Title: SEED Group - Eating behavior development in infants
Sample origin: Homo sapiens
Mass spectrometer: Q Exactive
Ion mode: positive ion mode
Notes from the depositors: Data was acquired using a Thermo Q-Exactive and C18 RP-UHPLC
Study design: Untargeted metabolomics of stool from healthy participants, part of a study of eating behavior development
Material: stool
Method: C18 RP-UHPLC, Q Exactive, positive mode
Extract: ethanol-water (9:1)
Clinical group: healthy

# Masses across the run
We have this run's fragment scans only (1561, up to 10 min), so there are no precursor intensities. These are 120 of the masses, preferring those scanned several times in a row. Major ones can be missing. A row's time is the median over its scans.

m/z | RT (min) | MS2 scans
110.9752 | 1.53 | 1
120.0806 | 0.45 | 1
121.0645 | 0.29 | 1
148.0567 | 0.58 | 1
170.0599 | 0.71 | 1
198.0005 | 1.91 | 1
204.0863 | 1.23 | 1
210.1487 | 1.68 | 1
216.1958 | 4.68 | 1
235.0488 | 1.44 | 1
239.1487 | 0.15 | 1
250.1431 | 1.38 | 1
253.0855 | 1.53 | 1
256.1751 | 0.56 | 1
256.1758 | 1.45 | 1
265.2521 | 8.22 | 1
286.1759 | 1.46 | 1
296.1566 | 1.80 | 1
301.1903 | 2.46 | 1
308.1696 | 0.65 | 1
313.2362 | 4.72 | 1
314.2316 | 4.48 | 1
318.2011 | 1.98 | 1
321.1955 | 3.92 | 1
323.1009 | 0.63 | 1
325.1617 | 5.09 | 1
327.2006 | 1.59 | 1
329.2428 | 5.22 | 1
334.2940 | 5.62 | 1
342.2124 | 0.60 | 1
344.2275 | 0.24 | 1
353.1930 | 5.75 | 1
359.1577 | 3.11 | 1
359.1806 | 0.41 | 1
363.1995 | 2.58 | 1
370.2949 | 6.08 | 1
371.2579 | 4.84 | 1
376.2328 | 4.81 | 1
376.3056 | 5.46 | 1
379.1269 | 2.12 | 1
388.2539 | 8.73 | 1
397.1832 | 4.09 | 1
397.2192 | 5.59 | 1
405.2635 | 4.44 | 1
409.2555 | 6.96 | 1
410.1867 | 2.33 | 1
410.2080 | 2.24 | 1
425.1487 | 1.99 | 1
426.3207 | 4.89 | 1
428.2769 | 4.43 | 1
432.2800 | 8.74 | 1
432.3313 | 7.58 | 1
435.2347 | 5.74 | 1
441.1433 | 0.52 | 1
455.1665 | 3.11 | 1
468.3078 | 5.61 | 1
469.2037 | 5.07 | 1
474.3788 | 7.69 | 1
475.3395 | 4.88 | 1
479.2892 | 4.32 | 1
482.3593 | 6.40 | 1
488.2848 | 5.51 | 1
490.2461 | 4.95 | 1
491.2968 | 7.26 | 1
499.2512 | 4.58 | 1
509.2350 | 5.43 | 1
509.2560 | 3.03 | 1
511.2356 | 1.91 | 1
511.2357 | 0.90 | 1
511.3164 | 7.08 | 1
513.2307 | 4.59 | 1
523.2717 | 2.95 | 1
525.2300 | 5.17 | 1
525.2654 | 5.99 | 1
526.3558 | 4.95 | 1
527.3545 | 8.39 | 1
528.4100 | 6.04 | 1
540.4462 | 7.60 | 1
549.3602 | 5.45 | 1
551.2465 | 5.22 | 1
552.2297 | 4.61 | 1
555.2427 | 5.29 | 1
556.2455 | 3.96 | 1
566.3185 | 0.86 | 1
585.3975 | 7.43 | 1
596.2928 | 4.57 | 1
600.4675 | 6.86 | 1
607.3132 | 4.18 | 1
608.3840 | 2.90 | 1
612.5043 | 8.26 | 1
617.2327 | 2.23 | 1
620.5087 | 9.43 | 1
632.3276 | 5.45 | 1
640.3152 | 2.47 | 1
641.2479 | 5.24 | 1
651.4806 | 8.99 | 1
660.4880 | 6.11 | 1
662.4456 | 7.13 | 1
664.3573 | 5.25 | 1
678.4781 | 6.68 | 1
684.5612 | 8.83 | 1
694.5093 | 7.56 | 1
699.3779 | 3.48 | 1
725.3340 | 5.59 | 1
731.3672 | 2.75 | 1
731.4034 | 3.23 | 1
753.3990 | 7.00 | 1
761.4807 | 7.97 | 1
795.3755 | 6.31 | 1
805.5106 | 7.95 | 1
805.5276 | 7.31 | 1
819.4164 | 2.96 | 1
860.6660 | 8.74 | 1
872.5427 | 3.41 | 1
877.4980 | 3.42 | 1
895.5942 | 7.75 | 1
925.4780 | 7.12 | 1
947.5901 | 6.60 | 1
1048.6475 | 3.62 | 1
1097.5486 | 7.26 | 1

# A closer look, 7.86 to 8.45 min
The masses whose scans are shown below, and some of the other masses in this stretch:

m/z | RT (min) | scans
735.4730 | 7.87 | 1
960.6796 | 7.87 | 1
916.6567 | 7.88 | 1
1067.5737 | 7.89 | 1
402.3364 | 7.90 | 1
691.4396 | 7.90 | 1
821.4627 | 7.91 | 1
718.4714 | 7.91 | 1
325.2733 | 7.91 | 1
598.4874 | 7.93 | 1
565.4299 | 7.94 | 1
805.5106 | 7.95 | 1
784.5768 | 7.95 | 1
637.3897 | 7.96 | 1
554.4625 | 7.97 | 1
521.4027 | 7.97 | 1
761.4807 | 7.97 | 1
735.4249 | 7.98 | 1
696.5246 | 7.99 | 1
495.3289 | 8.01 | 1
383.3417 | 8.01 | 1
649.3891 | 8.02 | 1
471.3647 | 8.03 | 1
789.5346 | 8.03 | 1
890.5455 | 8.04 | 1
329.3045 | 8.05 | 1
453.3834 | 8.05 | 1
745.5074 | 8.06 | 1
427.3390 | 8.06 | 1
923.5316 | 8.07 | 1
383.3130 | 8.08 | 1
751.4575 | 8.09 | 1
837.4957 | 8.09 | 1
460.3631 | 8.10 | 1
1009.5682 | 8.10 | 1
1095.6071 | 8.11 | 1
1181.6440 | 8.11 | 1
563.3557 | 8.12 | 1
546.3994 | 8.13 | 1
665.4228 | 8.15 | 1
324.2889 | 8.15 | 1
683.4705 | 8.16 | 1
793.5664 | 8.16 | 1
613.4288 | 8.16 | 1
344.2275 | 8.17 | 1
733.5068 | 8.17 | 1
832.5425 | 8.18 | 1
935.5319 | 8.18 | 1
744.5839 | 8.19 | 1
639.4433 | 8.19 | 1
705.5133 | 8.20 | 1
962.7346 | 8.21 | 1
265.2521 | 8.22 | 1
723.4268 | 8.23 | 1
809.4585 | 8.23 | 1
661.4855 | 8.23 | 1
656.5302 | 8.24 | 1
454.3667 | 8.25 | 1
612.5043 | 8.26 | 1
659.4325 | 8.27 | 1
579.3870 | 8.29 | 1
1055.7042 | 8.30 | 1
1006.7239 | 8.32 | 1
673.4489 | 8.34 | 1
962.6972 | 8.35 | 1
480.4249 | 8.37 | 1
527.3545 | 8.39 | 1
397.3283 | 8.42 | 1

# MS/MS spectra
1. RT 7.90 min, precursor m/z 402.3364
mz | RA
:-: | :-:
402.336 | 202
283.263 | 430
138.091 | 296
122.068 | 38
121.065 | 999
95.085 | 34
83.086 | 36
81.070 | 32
C26H44NO2+; most likely C26H43NO2 as [M+H]+. No structure assigned. (p = 0.91). Class: Phenols.
Peak formulas, by exact mass:
m/z 121.065 C8H9O+
m/z 138.091 C8H12NO+
m/z 283.263 C18H35O2+
m/z 402.336 C26H44NO2+ (precursor)

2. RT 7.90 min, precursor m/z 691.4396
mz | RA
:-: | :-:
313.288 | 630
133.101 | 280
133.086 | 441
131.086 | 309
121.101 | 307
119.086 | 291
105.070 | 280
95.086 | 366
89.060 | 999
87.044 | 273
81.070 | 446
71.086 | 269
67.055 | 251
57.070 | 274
Ranked ion formulas (unconfirmed): C39H63O10+, score 0.61. Top candidate: [M+H]+ of C39H62O10. If C39H63O10+: assigned ions: 313.288 C23H37+, 131.086 C10H11+, 121.101 C9H13+, 119.086 C9H11+, 105.070 C8H9+, 95.086 C7H11+, 87.044 C4H7O2+, 81.070 C6H9+, 71.086 C5H11+, 67.055 C5H7+, 57.070 C4H9+.

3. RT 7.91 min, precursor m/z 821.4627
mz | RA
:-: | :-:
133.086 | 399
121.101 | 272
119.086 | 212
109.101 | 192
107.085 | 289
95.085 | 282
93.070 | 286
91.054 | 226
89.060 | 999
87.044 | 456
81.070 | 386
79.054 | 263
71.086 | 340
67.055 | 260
Tentative composition C42H70NaO14+. Another ion of the same compound would help confirm this. (p = 0.71).
Peak formulas, by exact mass:
m/z 67.055 C5H7+
m/z 71.086 C5H11+
m/z 79.054 C6H7+
m/z 81.070 C6H9+
m/z 87.044 C4H7O2+
m/z 89.060 C4H9O2+
m/z 91.054 C7H7+
m/z 93.070 C7H9+
m/z 95.085 C7H11+
m/z 107.085 C8H11+
m/z 109.101 C8H13+
m/z 119.086 C9H11+
m/z 121.101 C9H13+

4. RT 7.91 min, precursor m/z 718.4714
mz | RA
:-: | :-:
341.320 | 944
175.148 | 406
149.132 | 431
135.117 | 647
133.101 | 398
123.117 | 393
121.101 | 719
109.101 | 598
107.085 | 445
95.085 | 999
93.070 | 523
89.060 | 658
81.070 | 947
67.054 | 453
Low-mass fragments fit 149.132 C11H17+, 135.117 C10H15+, 123.117 C9H15+, 121.101 C9H13+, 109.101 C8H13+, 107.085 C8H11+, 95.085 C7H11+, 93.070 C7H9+, 89.060 C4H9O2+, 81.070 C6H9+, 67.054 C5H7+. Ranked ion formulas (unconfirmed): C37H68NO12+, score 0.46. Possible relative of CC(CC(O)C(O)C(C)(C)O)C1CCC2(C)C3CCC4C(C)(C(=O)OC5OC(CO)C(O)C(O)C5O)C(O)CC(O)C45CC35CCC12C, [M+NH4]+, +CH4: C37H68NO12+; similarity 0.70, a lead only.

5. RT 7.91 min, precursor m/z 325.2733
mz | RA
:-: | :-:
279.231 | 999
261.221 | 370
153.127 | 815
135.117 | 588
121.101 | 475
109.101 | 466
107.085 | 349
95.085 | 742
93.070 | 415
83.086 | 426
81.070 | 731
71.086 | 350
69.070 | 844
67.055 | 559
C20H37O3+; most likely C20H36O3 as [M+H]+. No structure assigned. (p = 0.96). Class: Fatty Acyls.
Peak formulas, by exact mass:
m/z 67.055 C5H7+
m/z 69.070 C5H9+
m/z 71.086 C5H11+
m/z 81.070 C6H9+
m/z 83.086 C6H11+
m/z 93.070 C7H9+
m/z 95.085 C7H11+
m/z 107.085 C8H11+
m/z 109.101 C8H13+
m/z 121.101 C9H13+
m/z 135.117 C10H15+
m/z 153.127 C10H17O+
m/z 261.221 C18H29O+
m/z 279.231 C18H31O2+ (C2H6O lost)

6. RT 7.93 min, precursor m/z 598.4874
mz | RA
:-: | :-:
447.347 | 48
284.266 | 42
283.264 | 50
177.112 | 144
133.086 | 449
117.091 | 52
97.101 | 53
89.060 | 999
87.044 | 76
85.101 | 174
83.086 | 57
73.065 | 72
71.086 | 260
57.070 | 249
[M+NH4]+ of C31H64O9; a weak lead is CCCCCCCCCCCCCCCOCCOCCOCCOCCOCCOCCOCCOCCO or something close to it. (p = 0.64). Class: Organooxygen compounds.
Peak formulas, by exact mass:
m/z 57.070 C4H9+
m/z 71.086 C5H11+
m/z 73.065 C4H9O+
m/z 83.086 C6H11+
m/z 85.101 C6H13+
m/z 87.044 C4H7O2+
m/z 97.101 C7H13+
m/z 117.091 C6H13O2+
m/z 283.264 C18H35O2+

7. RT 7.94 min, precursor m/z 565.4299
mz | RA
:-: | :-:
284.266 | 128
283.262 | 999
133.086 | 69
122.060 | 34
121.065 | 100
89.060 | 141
[M+H]+ of C30H60O9; a weak lead is CCCCCCCCCCCCCCCC(=O)OCCOCCOCCOCCOCCOCCOCCO or something close to it. (p = 0.51).
Candidates for C30H60O9 [M+H]+, with the chance of each:
0.40 CCCCCCCCCCCCCCCC(=O)OCCOCCOCCOCCOCCOCCOCCO
0.60 something else
Peak formulas, by exact mass:
m/z 89.060 C4H9O2+
m/z 121.065 C8H9O+
m/z 283.262 C18H35O2+

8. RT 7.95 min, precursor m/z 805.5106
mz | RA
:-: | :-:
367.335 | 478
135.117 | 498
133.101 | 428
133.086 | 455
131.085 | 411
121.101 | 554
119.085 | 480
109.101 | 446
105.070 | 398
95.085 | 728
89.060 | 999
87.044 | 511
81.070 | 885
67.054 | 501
Tentative composition C40H78KO13+. Another ion of the same compound would help confirm this. (p = 0.55).
Peak formulas, by exact mass:
m/z 67.054 C5H7+
m/z 81.070 C6H9+
m/z 87.044 C4H7O2+
m/z 89.060 C4H9O2+
m/z 95.085 C7H11+
m/z 105.070 C8H9+
m/z 109.101 C8H13+
m/z 119.085 C9H11+
m/z 121.101 C9H13+
m/z 131.085 C10H11+
m/z 135.117 C10H15+
m/z 367.335 C27H43+

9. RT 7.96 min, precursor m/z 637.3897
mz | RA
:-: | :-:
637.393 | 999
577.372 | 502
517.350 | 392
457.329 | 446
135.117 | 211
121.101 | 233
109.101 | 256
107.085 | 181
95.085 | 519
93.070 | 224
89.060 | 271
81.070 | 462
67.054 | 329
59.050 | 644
Low-mass fragments fit 135.117 C10H15+, 121.101 C9H13+, 109.101 C8H13+, 107.085 C8H11+, 95.085 C7H11+, 93.070 C7H9+, 89.060 C4H9O2+, 81.070 C6H9+, 67.054 C5H7+, 59.050 C3H7O+.

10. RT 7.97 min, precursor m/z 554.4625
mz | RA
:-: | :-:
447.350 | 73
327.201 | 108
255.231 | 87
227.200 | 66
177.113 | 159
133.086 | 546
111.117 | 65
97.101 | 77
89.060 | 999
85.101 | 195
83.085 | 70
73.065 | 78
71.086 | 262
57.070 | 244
[M+NH4]+ of C29H60O8; a weak lead is CCCCCCCCCCCCCCCOCCOCCOCCOCCOCCOCCOCCO or something close to it. (p = 0.62). Class: Organooxygen compounds.
Peak formulas, by exact mass:
m/z 57.070 C4H9+
m/z 71.086 C5H11+
m/z 73.065 C4H9O+
m/z 83.085 C6H11+
m/z 85.101 C6H13+
m/z 97.101 C7H13+
m/z 111.117 C8H15+
m/z 227.200 C14H27O2+
m/z 255.231 C16H31O2+
m/z 327.201 C14H31O8+

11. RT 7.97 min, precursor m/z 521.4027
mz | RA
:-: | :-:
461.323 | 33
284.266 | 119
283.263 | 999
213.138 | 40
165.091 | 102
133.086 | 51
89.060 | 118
[M+H]+ of C28H56O8; a weak lead is CCCCCCCCCCCCCCCC(=O)OCCOCCOCCOCCOCCOCCO or something close to it. (p = 0.53). Class: Fatty Acyls.
Peak formulas, by exact mass:
m/z 165.091 C10H13O2+
m/z 283.263 C18H35O2+

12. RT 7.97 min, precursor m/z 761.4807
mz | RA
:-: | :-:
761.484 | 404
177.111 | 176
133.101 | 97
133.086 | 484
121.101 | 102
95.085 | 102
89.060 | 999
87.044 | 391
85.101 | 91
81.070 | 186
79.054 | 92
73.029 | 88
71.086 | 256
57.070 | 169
Tentative composition C38H74KO12+. Another ion of the same compound would help confirm this. (p = 0.70).
Peak formulas, by exact mass:
m/z 57.070 C4H9+
m/z 71.086 C5H11+
m/z 73.029 C3H5O2+
m/z 79.054 C6H7+
m/z 81.070 C6H9+
m/z 85.101 C6H13+
m/z 87.044 C4H7O2+
m/z 89.060 C4H9O2+
m/z 95.085 C7H11+
m/z 121.101 C9H13+
m/z 177.111 C8H17O4+
m/z 761.484 C38H74KO12+ (precursor)

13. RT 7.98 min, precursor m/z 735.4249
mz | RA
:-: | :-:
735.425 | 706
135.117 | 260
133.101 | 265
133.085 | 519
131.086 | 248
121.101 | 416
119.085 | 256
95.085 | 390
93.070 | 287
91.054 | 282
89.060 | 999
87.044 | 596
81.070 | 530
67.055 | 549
Low-mass fragments fit 135.117 C10H15+, 131.086 C10H11+, 121.101 C9H13+, 119.085 C9H11+, 95.085 C7H11+, 93.070 C7H9+, 91.054 C7H7+, 89.060 C4H9O2+, 87.044 C4H7O2+, 81.070 C6H9+, 67.055 C5H7+. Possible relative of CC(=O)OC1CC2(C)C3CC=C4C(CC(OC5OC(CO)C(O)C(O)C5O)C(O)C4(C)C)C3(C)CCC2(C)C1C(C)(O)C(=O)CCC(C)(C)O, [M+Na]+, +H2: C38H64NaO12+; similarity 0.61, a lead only.

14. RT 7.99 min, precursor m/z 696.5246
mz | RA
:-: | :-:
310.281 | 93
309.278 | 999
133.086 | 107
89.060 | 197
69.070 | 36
[M+NH4]+ of C36H70O11; a weak lead is CCCCCCCCC=CCCCCCCCC(=O)OCCOCCOCCOCCOCCOCCOCCOCCOCCO or something close to it. (p = 0.65). Class: Fatty Acyls.
Peak formulas, by exact mass:
m/z 89.060 C4H9O2+
m/z 309.278 C20H37O2+

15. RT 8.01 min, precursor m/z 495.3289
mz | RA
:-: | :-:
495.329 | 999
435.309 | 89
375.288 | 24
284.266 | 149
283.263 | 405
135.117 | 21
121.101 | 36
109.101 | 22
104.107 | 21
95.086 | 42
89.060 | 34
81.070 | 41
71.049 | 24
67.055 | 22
Tentative composition C26H48NaO7+. (p = 0.83).
Peak formulas, by exact mass:
m/z 67.055 C5H7+
m/z 71.049 C4H7O+
m/z 81.070 C6H9+
m/z 95.086 C7H11+
m/z 109.101 C8H13+
m/z 121.101 C9H13+
m/z 135.117 C10H15+
m/z 283.263 C18H35O2+
m/z 435.309 C24H44NaO5+ (C2H4O2 lost)
m/z 495.329 C26H48NaO7+ (precursor)

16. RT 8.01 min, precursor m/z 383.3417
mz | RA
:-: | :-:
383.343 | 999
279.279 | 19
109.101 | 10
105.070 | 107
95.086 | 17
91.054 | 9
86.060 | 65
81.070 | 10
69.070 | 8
Composition C26H43N2+; not identified further. (p = 0.95).
Peak formulas, by exact mass:
m/z 69.070 C5H9+
m/z 81.070 C6H9+
m/z 91.054 C7H7+
m/z 95.086 C7H11+
m/z 105.070 C8H9+
m/z 109.101 C8H13+
m/z 279.279 C18H35N2+
m/z 383.343 C26H43N2+ (precursor)

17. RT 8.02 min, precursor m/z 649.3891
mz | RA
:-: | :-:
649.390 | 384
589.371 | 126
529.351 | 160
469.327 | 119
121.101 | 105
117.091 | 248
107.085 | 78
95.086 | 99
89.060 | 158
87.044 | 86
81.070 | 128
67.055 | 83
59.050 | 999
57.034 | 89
Losses from the precursor: C6H12O6 to 469.327. Low-mass fragments fit 121.101 C9H13+, 117.091 C6H13O2+, 107.085 C8H11+, 95.086 C7H11+, 89.060 C4H9O2+, 87.044 C4H7O2+, 81.070 C6H9+, 67.055 C5H7+, 59.050 C3H7O+, 57.034 C3H5O+. Ranked ion formulas (unconfirmed): C31H57N2O12+, score 0.10.

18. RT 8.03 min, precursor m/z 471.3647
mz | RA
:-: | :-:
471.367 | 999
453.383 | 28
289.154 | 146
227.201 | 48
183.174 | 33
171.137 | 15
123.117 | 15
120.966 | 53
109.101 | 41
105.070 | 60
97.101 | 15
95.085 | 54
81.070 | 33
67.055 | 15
Low-mass fragments fit 123.117 C9H15+, 109.101 C8H13+, 105.070 C8H9+, 97.101 C7H13+, 95.085 C7H11+, 81.070 C6H9+, 67.055 C5H7+.

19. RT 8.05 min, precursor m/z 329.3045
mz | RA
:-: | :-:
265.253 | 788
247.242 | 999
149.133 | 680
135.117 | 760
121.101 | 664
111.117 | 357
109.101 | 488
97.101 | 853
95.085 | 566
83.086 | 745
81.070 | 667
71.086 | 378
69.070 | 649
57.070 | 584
C20H41O3+; most likely C20H40O3 as [M+H]+. No structure assigned. (p = 0.98). Class: Fatty Acyls.
Candidates for C20H40O3 [M+H]+, with the chance of each:
0.06 ethyl 12-hydroxyoctadecanoate, CCCCCCC(O)CCCCCCCCCCC(=O)OCC
0.06 ethyl 10-hydroxyoctadecanoate, CCCCCCCCC(O)CCCCCCCCC(=O)OCC
0.04 ethyl 9-hydroxyoctadecanoate, CCCCCCCCCC(O)CCCCCCCC(=O)OCC
0.03 ethyl 7-hydroxyoctadecanoate, CCCCCCCCCCCC(O)CCCCCC(=O)OCC
0.81 something else
Peak formulas, by exact mass:
m/z 57.070 C4H9+
m/z 69.070 C5H9+
m/z 71.086 C5H11+
m/z 81.070 C6H9+
m/z 83.086 C6H11+
m/z 95.085 C7H11+
m/z 97.101 C7H13+
m/z 109.101 C8H13+
m/z 111.117 C8H15+
m/z 121.101 C9H13+
m/z 135.117 C10H15+
m/z 149.133 C11H17+
m/z 247.242 C18H31+
m/z 265.253 C18H33O+

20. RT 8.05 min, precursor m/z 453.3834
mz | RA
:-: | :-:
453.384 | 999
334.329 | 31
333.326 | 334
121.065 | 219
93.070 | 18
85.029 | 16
Tentative composition C30H49N2O+. (p = 0.52).
Peak formulas, by exact mass:
m/z 93.070 C7H9+
m/z 121.065 C8H9O+
m/z 333.326 C22H41N2+
m/z 453.384 C30H49N2O+ (precursor)

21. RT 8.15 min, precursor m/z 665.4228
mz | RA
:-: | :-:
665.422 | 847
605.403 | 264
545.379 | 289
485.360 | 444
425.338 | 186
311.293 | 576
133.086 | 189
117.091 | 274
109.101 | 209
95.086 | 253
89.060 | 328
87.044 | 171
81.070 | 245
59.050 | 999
Tentative composition C35H62NaO10+. A better scan would help confirm this. (p = 0.76).
Peak formulas, by exact mass:
m/z 59.050 C3H7O+
m/z 81.070 C6H9+
m/z 87.044 C4H7O2+
m/z 95.086 C7H11+
m/z 109.101 C8H13+
m/z 117.091 C6H13O2+
m/z 311.293 C20H39O2+
m/z 425.338 C27H46NaO2+
m/z 485.360 C29H50NaO4+
m/z 545.379 C31H54NaO6+
m/z 605.403 C33H58NaO8+ (C2H4O2 lost)
m/z 665.422 C35H62NaO10+ (precursor)

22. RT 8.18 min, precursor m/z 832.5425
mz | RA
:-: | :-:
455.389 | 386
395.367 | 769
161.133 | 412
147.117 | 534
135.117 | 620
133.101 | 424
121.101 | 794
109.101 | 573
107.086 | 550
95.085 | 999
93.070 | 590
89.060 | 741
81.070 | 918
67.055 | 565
C43H78NO14+ fits the precursor's mass; [M+NH4]+ of C43H74O14. Structure not assigned.
Peak formulas, by exact mass:
m/z 67.055 C5H7+
m/z 81.070 C6H9+
m/z 89.060 C4H9O2+
m/z 93.070 C7H9+
m/z 95.085 C7H11+
m/z 107.086 C8H11+
m/z 109.101 C8H13+
m/z 121.101 C9H13+
m/z 135.117 C10H15+
m/z 147.117 C11H15+
m/z 161.133 C12H17+
m/z 395.367 C29H47+
m/z 455.389 C31H51O2+

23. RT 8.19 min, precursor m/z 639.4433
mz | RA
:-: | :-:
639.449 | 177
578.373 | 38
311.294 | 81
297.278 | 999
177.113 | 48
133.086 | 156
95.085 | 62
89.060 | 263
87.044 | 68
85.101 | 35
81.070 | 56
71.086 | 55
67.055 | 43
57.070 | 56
Low-mass fragments fit 95.085 C7H11+, 89.060 C4H9O2+, 87.044 C4H7O2+, 81.070 C6H9+, 71.086 C5H11+, 57.070 C4H9+. Ranked ion formulas (unconfirmed): C36H63O9+, score 0.12.

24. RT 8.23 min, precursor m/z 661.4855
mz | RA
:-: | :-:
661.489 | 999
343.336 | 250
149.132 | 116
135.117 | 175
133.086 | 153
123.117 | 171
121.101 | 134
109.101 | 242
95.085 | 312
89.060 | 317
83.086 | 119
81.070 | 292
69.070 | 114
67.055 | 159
[M+Na]+ of C34H70O10; a weak lead is CCCCCCCCCCCCCCCCOCCOCCOCCOCCOCCOCCOCCOCCOCCO or something close to it. (p = 0.51). Class: Organooxygen compounds. Another ion of the same compound would help confirm this.
Peak formulas, by exact mass:
m/z 67.055 C5H7+
m/z 69.070 C5H9+
m/z 81.070 C6H9+
m/z 83.086 C6H11+
m/z 95.085 C7H11+
m/z 109.101 C8H13+
m/z 121.101 C9H13+
m/z 123.117 C9H15+
m/z 135.117 C10H15+
m/z 149.132 C11H17+
m/z 343.336 C25H43+
m/z 661.489 C34H70NaO10+ (precursor)

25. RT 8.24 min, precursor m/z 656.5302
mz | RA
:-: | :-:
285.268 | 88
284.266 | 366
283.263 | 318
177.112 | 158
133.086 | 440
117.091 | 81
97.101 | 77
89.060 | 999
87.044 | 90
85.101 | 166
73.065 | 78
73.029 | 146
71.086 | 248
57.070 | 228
Comes out with scan 24, and together they fit one molecule, C34H70O10, as [M+Na]+ there and [M+NH4]+ here. [M+NH4]+ of C34H70O10; a weak lead is CCCCCCCCCCCCCCCCOCCOCCOCCOCCOCCOCCOCCOCCOCCO or something close to it. (p = 0.51). Class: Organooxygen compounds.
Candidates for C34H70O10 [M+NH4]+, with the chance of each:
0.36 CCCCCCCCCCCCCCCCOCCOCCOCCOCCOCCOCCOCCOCCOCCO
0.64 something else
Peak formulas, by exact mass:
m/z 57.070 C4H9+
m/z 71.086 C5H11+
m/z 73.029 C3H5O2+
m/z 73.065 C4H9O+
m/z 85.101 C6H13+
m/z 87.044 C4H7O2+
m/z 97.101 C7H13+
m/z 117.091 C6H13O2+
m/z 283.263 C18H35O2+

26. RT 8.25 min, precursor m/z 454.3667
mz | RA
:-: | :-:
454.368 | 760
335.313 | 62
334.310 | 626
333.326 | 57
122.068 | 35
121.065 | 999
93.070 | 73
Tentative composition C30H48NO2+. (p = 0.73).
Peak formulas, by exact mass:
m/z 93.070 C7H9+
m/z 121.065 C8H9O+
m/z 334.310 C22H40NO+
m/z 454.368 C30H48NO2+ (precursor)

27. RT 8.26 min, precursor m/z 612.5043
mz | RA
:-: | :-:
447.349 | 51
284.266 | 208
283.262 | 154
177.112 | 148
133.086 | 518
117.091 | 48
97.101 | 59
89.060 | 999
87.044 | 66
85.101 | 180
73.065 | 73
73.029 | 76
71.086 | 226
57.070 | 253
[M+NH4]+ of C32H66O9; a weak lead is CCCCCCCCCCCCOCCOCCOCCOCCOCCOCCOCCOCCOCCCC or something close to it. (p = 0.62). Class: Organooxygen compounds.
Peak formulas, by exact mass:
m/z 57.070 C4H9+
m/z 71.086 C5H11+
m/z 73.029 C3H5O2+
m/z 73.065 C4H9O+
m/z 85.101 C6H13+
m/z 87.044 C4H7O2+
m/z 97.101 C7H13+
m/z 117.091 C6H13O2+
m/z 283.262 C18H35O2+

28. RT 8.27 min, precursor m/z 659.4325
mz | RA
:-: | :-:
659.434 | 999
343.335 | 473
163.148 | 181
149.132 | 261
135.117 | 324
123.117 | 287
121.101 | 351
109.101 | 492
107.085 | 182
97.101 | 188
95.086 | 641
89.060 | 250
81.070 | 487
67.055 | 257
C33H64NaO11+; most likely C33H64O11 as [M+Na]+. No structure assigned. Another ion of the same compound would help confirm this. (p = 0.74).
Peak formulas, by exact mass:
m/z 67.055 C5H7+
m/z 81.070 C6H9+
m/z 89.060 C4H9O2+
m/z 95.086 C7H11+
m/z 97.101 C7H13+
m/z 107.085 C8H11+
m/z 109.101 C8H13+
m/z 121.101 C9H13+
m/z 123.117 C9H15+
m/z 135.117 C10H15+
m/z 149.132 C11H17+
m/z 163.148 C12H19+
m/z 343.335 C25H43+
m/z 659.434 C33H64NaO11+ (precursor)

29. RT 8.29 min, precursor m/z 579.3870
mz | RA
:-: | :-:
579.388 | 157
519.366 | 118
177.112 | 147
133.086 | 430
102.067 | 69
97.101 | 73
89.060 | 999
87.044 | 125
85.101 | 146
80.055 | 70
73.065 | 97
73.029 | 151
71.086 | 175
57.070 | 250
Losses from the precursor: C2H4O2 to 519.366. Low-mass fragments fit 97.101 C7H13+, 89.060 C4H9O2+, 87.044 C4H7O2+, 85.101 C6H13+, 73.065 C4H9O+, 73.029 C3H5O2+, 71.086 C5H11+, 57.070 C4H9+. Ranked ion formulas (unconfirmed): C33H55O8+, score 0.45.

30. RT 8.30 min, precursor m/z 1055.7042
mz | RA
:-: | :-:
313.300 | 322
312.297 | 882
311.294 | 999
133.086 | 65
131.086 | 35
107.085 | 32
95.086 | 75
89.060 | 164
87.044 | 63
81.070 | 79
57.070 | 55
Tentative composition C52H104NaO19+. Another ion of the same compound would help confirm this. Much of the strong signal is not assigned to this ion.

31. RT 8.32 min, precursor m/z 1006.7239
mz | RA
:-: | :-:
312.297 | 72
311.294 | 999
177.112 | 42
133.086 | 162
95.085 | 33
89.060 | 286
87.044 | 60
C50H104NO18+; most likely C50H100O18 as [M+NH4]+. No structure assigned. (p = 0.90).
Candidates for C50H100O18 [M+NH4]+, with the chance of each:
0.16 CCCCCCCCCCCCCCCCCC(=O)OCCOCCOCCOCCOCCOCCOCCOCCOCCOCCOCCOCCOCCOCCOCCOCCO (in silico)
0.84 something else
Peak formulas, by exact mass:
m/z 87.044 C4H7O2+
m/z 89.060 C4H9O2+
m/z 177.112 C8H17O4+
m/z 311.294 C20H39O2+

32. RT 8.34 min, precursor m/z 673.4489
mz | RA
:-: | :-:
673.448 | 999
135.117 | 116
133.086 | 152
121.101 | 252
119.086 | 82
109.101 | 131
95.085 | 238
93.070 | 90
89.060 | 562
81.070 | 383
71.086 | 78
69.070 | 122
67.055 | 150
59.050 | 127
[M+Na]+ of C34H66O11; a weak lead is CCCCCCCCCCCCCCCCCC(=O)OCCOCCOCCOCCOCCOCCOCCOCC(=O)O or something close to it. (p = 0.52). Class: Carboxylic acids and derivatives. A better scan would help confirm this.
Peak formulas, by exact mass:
m/z 59.050 C3H7O+
m/z 67.055 C5H7+
m/z 69.070 C5H9+
m/z 71.086 C5H11+
m/z 81.070 C6H9+
m/z 89.060 C4H9O2+
m/z 93.070 C7H9+
m/z 95.085 C7H11+
m/z 109.101 C8H13+
m/z 119.086 C9H11+
m/z 121.101 C9H13+
m/z 135.117 C10H15+
m/z 673.448 C34H66NaO11+ (precursor)

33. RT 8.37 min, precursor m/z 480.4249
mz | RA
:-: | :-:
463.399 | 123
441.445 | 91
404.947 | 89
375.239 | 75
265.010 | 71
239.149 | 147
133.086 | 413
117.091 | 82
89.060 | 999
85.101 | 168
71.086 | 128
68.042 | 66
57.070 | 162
C26H58NO6+; most likely C26H54O6 as [M+NH4]+. No structure assigned. (p = 0.95). Class: Organooxygen compounds.
Candidates for C26H54O6 [M+NH4]+, with the chance of each:
0.48 2-[2-[2-[2-(2-hexadecoxyethoxy)ethoxy]ethoxy]ethoxy]ethanol, CCCCCCCCCCCCCCCCOCCOCCOCCOCCOCCO
0.52 something else
Peak formulas, by exact mass:
m/z 57.070 C4H9+
m/z 71.086 C5H11+
m/z 85.101 C6H13+
m/z 117.091 C6H13O2+
m/z 239.149 C10H23O6+
m/z 463.399 C26H55O6+ (NH3 lost)

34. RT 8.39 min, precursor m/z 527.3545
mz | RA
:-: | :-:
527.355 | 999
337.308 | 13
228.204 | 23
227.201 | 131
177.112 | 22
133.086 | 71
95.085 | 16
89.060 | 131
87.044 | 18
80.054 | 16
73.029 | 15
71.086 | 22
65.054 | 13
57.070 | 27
Low-mass fragments fit 95.085 C7H11+, 89.060 C4H9O2+, 87.044 C4H7O2+, 73.029 C3H5O2+, 71.086 C5H11+, 57.070 C4H9+. Ranked ion formulas (unconfirmed): C27H52NaO8+, score 0.42.

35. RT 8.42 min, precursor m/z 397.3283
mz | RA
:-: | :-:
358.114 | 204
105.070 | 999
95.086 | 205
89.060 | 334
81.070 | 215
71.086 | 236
Tentative composition C22H46NaO4+. Another ion of the same compound would help confirm this. (p = 0.75).
Peak formulas, by exact mass:
m/z 71.086 C5H11+
m/z 81.070 C6H9+
m/z 95.086 C7H11+
m/z 105.070 C8H9+

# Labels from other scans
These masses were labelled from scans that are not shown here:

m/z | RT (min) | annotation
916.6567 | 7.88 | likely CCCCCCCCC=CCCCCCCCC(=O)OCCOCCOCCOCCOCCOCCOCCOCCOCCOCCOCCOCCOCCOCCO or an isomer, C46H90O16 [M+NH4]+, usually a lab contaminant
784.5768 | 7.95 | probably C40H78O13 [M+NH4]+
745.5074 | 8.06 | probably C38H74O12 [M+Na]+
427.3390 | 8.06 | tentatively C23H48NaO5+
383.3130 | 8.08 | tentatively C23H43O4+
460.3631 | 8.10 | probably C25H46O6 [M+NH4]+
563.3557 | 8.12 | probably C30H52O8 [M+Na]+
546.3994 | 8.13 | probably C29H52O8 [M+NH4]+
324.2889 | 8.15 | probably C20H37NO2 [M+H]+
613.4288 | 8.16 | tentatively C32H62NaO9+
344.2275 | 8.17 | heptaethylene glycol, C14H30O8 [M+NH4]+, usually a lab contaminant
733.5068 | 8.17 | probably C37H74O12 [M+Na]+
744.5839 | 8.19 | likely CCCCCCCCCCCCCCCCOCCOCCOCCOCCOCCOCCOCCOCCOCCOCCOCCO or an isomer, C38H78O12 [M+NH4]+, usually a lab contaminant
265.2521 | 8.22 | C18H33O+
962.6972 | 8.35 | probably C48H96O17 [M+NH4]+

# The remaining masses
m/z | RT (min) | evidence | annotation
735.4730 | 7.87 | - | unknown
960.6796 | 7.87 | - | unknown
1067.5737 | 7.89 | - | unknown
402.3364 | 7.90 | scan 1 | probably C26H43NO2 [M+H]+
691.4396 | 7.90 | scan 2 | unknown
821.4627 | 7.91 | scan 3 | tentatively C42H70NaO14+
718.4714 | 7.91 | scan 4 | unknown
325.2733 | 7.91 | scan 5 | probably C20H36O3 [M+H]+
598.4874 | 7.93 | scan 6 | tentatively CCCCCCCCCCCCCCCOCCOCCOCCOCCOCCOCCOCCOCCO or an isomer, C31H64O9 [M+NH4]+, usually a lab contaminant
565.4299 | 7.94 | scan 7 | tentatively CCCCCCCCCCCCCCCC(=O)OCCOCCOCCOCCOCCOCCOCCO or an isomer, C30H60O9 [M+H]+, usually a lab contaminant
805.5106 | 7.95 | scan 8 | tentatively C40H78KO13+
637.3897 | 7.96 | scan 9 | unknown
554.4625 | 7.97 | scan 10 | tentatively CCCCCCCCCCCCCCCOCCOCCOCCOCCOCCOCCOCCO or an isomer, C29H60O8 [M+NH4]+, usually a lab contaminant
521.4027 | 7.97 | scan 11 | tentatively CCCCCCCCCCCCCCCC(=O)OCCOCCOCCOCCOCCOCCO or an isomer, C28H56O8 [M+H]+, usually a lab contaminant
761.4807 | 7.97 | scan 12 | tentatively C38H74KO12+
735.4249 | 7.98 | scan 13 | unknown
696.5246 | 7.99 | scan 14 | tentatively CCCCCCCCC=CCCCCCCCC(=O)OCCOCCOCCOCCOCCOCCOCCOCCOCCO or an isomer, C36H70O11 [M+NH4]+, usually a lab contaminant
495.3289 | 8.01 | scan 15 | tentatively C26H48NaO7+
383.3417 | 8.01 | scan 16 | C26H43N2+
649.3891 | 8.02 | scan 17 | unknown
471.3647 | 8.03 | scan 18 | unknown
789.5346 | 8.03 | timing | probably [M+Na]+ of the molecule that gives 784.5768 (C40H78O13)
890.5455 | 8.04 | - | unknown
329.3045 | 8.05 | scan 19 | probably C20H40O3 [M+H]+
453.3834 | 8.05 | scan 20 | tentatively C30H49N2O+
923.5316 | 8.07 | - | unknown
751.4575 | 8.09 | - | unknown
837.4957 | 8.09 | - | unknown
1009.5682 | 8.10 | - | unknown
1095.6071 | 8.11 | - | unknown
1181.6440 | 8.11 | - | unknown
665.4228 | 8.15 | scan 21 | tentatively C35H62NaO10+
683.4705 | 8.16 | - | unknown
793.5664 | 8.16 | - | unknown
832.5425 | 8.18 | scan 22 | probably C43H74O14 [M+NH4]+
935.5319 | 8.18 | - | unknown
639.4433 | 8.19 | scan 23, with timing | probably [M+2Na-H]+ of the molecule that gives 612.5043 (tentatively CCCCCCCCCCCCOCCOCCOCCOCCOCCOCCOCCOCCOCCCC or an isomer), usually a lab contaminant
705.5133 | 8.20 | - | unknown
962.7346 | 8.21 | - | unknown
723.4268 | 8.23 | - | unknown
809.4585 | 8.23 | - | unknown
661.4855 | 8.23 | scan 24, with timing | probably [M+Na]+ of the molecule that gives 656.5302 (tentatively CCCCCCCCCCCCCCCCOCCOCCOCCOCCOCCOCCOCCOCCOCCO or an isomer), usually a lab contaminant
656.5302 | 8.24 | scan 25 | tentatively CCCCCCCCCCCCCCCCOCCOCCOCCOCCOCCOCCOCCOCCOCCO or an isomer, C34H70O10 [M+NH4]+, usually a lab contaminant
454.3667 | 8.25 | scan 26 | tentatively C30H48NO2+
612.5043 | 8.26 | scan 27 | tentatively CCCCCCCCCCCCOCCOCCOCCOCCOCCOCCOCCOCCOCCCC or an isomer, C32H66O9 [M+NH4]+, usually a lab contaminant
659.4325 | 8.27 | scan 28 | probably C33H64O11 [M+Na]+
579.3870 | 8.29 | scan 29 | unknown
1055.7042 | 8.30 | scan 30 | tentatively C52H104NaO19+ (the spectrum may be mixed)
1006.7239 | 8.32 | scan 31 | probably C50H100O18 [M+NH4]+
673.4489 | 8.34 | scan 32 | tentatively CCCCCCCCCCCCCCCCCC(=O)OCCOCCOCCOCCOCCOCCOCCOCC(=O)O or an isomer, C34H66O11 [M+Na]+, usually a lab contaminant
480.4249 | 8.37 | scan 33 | probably C26H54O6 [M+NH4]+
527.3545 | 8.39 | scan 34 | unknown
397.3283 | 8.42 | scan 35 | tentatively C22H46NaO4+

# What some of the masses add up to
- At 7.95 min, 2 masses probably come from one molecule, C40H78O13: 784.5768 [M+NH4]+ and 789.5346 [M+Na]+.
- At 8.24 min, 2 masses probably come from one molecule, tentatively CCCCCCCCCCCCCCCCOCCOCCOCCOCCOCCOCCOCCOCCOCCO or an isomer (C34H70O10), usually a lab contaminant: 656.5302 [M+NH4]+ and 661.4855 [M+Na]+.
- At 8.26 min, 2 masses probably come from one molecule, tentatively CCCCCCCCCCCCOCCOCCOCCOCCOCCOCCOCCOCCOCCCC or an isomer (C32H66O9), usually a lab contaminant: 612.5043 [M+NH4]+ and 639.4433 [M+2Na-H]+.